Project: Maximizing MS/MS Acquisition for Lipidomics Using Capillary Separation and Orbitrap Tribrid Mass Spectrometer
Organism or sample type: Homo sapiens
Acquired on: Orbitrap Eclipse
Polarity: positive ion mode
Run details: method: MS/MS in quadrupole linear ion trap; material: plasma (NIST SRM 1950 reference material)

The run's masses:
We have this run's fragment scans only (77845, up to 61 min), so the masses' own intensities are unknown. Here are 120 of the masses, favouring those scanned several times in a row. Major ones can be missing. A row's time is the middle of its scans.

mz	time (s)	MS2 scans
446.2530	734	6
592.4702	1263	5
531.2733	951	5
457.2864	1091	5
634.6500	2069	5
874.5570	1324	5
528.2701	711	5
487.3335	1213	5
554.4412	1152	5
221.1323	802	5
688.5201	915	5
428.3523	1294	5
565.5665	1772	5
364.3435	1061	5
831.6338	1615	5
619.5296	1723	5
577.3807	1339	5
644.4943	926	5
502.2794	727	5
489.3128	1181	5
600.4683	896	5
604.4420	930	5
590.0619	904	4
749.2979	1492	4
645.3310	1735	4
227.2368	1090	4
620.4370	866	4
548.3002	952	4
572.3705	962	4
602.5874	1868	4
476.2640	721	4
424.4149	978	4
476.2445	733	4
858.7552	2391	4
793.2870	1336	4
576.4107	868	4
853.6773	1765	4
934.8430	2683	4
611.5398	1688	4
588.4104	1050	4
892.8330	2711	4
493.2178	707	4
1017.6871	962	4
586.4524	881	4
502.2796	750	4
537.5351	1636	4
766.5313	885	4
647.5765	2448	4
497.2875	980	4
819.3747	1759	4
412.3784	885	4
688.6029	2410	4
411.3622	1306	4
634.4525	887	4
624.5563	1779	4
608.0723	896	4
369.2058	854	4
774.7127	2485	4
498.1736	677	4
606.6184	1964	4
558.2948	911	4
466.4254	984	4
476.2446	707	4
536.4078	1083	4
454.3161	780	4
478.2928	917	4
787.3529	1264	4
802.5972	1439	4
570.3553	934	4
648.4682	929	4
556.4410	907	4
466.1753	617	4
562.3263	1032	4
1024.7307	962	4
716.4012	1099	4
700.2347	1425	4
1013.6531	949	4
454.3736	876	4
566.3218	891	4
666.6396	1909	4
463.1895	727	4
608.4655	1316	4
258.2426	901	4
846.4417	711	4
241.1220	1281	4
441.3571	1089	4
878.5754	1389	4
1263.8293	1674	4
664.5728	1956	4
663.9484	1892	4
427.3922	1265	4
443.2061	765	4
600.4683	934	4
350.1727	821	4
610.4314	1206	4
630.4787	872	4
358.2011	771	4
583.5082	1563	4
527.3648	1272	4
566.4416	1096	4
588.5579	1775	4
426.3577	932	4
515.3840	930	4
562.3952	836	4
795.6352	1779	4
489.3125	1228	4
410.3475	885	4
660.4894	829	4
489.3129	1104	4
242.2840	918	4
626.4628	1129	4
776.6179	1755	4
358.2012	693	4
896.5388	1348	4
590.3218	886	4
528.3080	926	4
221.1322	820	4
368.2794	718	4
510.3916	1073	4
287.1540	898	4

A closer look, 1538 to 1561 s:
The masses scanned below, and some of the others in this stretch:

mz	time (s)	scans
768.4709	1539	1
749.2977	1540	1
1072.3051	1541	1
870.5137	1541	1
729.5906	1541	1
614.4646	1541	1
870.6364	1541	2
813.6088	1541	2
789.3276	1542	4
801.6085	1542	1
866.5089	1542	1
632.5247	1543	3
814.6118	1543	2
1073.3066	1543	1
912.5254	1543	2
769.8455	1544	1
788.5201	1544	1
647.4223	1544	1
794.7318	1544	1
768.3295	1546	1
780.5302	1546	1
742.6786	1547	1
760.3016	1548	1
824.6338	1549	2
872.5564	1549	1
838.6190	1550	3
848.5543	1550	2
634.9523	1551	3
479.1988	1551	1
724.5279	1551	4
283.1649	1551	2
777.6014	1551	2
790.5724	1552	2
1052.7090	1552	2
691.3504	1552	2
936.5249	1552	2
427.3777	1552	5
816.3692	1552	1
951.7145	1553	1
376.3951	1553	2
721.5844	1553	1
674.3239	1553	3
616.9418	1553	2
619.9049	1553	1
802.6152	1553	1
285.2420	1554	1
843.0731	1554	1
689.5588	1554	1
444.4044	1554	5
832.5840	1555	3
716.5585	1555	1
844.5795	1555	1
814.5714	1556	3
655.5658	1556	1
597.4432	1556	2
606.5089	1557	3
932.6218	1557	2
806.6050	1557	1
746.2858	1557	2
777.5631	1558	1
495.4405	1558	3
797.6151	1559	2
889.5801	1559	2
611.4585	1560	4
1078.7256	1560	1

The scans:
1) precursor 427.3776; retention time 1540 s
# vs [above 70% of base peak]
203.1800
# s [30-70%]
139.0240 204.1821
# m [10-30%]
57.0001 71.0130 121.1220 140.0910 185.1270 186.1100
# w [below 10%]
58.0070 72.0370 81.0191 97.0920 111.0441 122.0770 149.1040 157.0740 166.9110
Composition C26H51O4+; not identified further. This scan alone may not settle the call. Some main peaks are unassigned, so the spectrum may be mixed.

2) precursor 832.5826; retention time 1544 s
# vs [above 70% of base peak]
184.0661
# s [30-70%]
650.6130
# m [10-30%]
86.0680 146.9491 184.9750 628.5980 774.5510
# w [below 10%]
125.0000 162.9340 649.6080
Composition C46H84NNaO8P+; not identified further. This scan alone may not settle the call.

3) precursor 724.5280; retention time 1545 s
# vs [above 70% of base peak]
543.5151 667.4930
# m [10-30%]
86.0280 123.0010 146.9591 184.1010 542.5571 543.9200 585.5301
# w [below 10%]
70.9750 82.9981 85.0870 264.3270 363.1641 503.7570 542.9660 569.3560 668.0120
Ion formula probably C41H75NO7P+.

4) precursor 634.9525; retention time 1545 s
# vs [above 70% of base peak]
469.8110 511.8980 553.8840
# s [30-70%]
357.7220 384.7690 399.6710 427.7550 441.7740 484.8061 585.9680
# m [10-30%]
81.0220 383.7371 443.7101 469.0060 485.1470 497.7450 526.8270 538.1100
Reads as inorganic or metal-containing ion. Estimated probability 0.65.

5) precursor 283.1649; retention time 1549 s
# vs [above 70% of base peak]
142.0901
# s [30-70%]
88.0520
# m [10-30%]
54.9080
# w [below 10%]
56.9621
Ion formula probably C14H23N2O4+. This scan alone may not settle the call. Some main peaks are unassigned, so the spectrum may be mixed.

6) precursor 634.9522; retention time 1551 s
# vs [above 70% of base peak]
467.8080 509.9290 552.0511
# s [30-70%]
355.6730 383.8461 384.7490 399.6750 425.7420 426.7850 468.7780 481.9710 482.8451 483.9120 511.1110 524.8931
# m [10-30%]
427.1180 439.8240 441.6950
Reads as inorganic or metal-containing ion. Estimated probability 0.65.

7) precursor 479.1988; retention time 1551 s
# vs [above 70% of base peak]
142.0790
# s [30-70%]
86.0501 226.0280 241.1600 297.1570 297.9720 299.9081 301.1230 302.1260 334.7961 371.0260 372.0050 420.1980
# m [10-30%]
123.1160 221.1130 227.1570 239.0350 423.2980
No confident match or formula.

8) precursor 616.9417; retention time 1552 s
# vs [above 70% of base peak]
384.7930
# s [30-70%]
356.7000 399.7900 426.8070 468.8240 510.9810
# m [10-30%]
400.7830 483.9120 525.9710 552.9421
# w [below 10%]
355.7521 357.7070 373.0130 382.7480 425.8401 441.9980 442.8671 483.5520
Reads as inorganic or metal-containing ion. Estimated probability 0.65.

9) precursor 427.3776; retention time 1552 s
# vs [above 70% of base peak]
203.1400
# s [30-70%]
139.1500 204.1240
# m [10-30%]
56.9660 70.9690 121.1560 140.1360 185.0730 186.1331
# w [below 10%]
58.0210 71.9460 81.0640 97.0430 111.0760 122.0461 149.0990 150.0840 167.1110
Composition C26H51O4+; not identified further. This scan alone may not settle the call. Some main peaks are unassigned, so the spectrum may be mixed.

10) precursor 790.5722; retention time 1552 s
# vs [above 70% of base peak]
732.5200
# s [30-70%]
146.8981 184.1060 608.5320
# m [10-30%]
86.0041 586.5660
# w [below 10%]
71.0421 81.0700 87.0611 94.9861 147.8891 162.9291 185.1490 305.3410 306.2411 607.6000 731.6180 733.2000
Ion formula probably C44H82NNaO7P+. This scan alone may not settle the call. Some main peaks are unassigned, so the spectrum may be mixed.

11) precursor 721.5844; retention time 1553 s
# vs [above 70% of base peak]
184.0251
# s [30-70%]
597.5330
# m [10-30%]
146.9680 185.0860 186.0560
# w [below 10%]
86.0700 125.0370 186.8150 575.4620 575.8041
Ion formula probably C39H82N2O7P+. This scan alone may not settle the call.

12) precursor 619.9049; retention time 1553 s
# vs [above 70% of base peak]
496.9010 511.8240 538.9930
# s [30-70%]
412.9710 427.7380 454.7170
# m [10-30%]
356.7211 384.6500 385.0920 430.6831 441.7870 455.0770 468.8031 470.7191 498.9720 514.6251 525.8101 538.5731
Reads as inorganic or metal-containing ion. Estimated probability 0.65.

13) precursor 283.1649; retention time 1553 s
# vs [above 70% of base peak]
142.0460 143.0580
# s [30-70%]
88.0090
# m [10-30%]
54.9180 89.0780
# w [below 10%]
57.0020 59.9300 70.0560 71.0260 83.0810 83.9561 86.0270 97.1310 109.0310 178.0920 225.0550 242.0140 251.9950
Ion formula probably C14H23N2O4+. This scan alone may not settle the call. Some main peaks are unassigned, so the spectrum may be mixed.

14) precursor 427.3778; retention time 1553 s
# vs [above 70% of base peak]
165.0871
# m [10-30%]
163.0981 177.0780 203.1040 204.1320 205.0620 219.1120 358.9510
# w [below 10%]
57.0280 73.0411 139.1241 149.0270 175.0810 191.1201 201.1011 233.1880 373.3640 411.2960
Composition C26H51O4+; not identified further. This scan alone may not settle the call. Some main peaks are unassigned, so the spectrum may be mixed.

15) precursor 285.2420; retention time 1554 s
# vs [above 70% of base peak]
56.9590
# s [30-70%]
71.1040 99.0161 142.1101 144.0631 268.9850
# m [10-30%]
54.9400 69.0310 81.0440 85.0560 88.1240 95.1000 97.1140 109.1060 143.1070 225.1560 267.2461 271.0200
No confident match or formula.

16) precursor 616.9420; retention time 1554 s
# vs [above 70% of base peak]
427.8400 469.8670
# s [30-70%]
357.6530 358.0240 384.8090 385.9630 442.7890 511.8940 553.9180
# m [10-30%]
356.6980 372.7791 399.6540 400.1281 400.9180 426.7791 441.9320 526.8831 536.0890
Reads as inorganic or metal-containing ion. Estimated probability 0.65.

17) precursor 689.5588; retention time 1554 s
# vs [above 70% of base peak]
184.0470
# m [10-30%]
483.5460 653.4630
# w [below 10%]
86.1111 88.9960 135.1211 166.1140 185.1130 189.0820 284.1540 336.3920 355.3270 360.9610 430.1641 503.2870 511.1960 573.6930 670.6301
Ion formula probably C38H78N2O6P+.

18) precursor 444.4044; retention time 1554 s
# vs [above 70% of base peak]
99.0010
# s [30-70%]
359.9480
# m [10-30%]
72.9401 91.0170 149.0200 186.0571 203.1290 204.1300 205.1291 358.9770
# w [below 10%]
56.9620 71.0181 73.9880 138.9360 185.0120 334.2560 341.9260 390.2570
Ion formula probably C26H54NO4+. Some main peaks are unassigned, so the spectrum may be mixed.

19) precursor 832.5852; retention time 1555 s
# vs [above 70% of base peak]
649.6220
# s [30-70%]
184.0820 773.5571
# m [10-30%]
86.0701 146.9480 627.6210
Ion formula probably C48H83NO8P+.

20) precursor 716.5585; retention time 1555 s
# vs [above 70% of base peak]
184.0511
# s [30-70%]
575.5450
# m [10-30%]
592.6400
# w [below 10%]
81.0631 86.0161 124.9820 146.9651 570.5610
Ion formula probably C40H79NO7P+. Estimated probability 0.81.
Peak formulas, by exact mass: 570.5610 C39H72NO+

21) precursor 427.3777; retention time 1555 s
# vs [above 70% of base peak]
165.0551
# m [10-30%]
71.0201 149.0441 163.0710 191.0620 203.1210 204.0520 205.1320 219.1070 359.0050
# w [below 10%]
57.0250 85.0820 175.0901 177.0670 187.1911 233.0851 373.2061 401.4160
Composition C26H51O4+; not identified further. This scan alone may not settle the call. Some main peaks are unassigned, so the spectrum may be mixed.

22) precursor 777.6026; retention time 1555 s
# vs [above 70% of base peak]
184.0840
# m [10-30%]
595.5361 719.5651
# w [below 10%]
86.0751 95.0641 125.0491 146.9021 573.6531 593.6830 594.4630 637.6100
Tentatively CCCCCCCCC=CCCCCCCCC(=O)OCC(COP(=O)(O)OCCNC)OC(=O)CCCCCCCC=CCCCCCCCC or a related isomer (C42H80NO8P, [M+NH4]+). What was isolated is the M+2 isotope of that ion. Estimated probability 0.63.

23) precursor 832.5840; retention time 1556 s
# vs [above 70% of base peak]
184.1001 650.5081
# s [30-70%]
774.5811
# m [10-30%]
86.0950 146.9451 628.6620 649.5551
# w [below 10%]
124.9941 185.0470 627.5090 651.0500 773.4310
Composition C46H84NNaO8P+; not identified further. This scan alone may not settle the call.

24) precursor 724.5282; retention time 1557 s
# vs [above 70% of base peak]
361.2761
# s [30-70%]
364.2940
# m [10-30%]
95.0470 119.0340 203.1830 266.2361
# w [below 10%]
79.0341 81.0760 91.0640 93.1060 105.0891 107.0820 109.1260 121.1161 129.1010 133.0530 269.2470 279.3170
Composition C41H75NO7P+; not identified further. This scan alone may not settle the call. Estimated probability 0.96.
Peak formulas, by exact mass: 119.0340 C4H7O4+; 269.2470 C17H33O2+; 361.2761 C26H35N+•

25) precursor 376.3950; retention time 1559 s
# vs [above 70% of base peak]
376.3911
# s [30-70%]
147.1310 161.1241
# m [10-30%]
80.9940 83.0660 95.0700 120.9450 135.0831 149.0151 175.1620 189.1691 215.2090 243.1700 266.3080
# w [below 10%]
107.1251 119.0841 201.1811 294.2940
No confident match or formula.

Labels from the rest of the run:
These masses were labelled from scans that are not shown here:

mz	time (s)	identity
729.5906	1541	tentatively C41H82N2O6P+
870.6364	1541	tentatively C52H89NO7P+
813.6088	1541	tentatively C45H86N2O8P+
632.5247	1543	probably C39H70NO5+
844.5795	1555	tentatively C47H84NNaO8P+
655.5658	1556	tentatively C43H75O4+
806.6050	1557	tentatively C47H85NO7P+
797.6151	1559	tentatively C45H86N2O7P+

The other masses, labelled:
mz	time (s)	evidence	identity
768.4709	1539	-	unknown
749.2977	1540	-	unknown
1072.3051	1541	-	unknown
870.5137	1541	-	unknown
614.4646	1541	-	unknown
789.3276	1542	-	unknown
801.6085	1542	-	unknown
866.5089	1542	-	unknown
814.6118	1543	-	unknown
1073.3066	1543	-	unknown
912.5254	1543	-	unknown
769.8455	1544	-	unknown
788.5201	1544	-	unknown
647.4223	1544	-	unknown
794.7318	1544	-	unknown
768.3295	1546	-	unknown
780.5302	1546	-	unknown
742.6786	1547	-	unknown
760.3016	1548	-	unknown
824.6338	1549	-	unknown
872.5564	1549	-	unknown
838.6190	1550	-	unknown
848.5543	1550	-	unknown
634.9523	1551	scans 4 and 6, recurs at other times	probably an inorganic or metal-containing ion (perhaps background, or a peak's tail)
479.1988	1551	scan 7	unknown
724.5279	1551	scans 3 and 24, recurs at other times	tentatively C41H75NO7P+ (perhaps background, or a peak's tail)
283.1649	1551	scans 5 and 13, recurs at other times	tentatively C14H23N2O4+ (the spectrum may be mixed) (perhaps background, or a peak's tail)
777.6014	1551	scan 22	perhaps an isotope peak of C42H84N2O8P+
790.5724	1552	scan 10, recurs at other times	tentatively C44H82NNaO7P+ (the spectrum may be mixed) (perhaps background, or a peak's tail)
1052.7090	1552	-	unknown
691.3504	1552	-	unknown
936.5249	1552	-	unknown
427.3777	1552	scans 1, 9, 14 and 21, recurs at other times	probably C26H51O4+ (the spectrum may be mixed) (perhaps background, or a peak's tail)
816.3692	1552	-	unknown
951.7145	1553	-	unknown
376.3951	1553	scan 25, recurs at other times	unknown (perhaps background, or a peak's tail)
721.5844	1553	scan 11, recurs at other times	tentatively C39H82N2O7P+ (perhaps background, or a peak's tail)
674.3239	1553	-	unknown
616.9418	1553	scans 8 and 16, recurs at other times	probably an inorganic or metal-containing ion (perhaps background, or a peak's tail)
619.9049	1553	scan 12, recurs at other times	probably an inorganic or metal-containing ion (perhaps background, or a peak's tail)
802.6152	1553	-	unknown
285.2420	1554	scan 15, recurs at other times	unknown (perhaps background, or a peak's tail)
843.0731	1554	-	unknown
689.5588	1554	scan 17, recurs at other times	tentatively C38H78N2O6P+ (perhaps background, or a peak's tail)
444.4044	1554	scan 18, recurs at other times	tentatively C26H54NO4+ (the spectrum may be mixed) (perhaps background, or a peak's tail)
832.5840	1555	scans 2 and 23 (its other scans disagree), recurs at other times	probably C46H84NNaO8P+ (perhaps background, or a peak's tail)
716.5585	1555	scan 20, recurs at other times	tentatively C40H79NO7P+ (perhaps background, or a peak's tail)
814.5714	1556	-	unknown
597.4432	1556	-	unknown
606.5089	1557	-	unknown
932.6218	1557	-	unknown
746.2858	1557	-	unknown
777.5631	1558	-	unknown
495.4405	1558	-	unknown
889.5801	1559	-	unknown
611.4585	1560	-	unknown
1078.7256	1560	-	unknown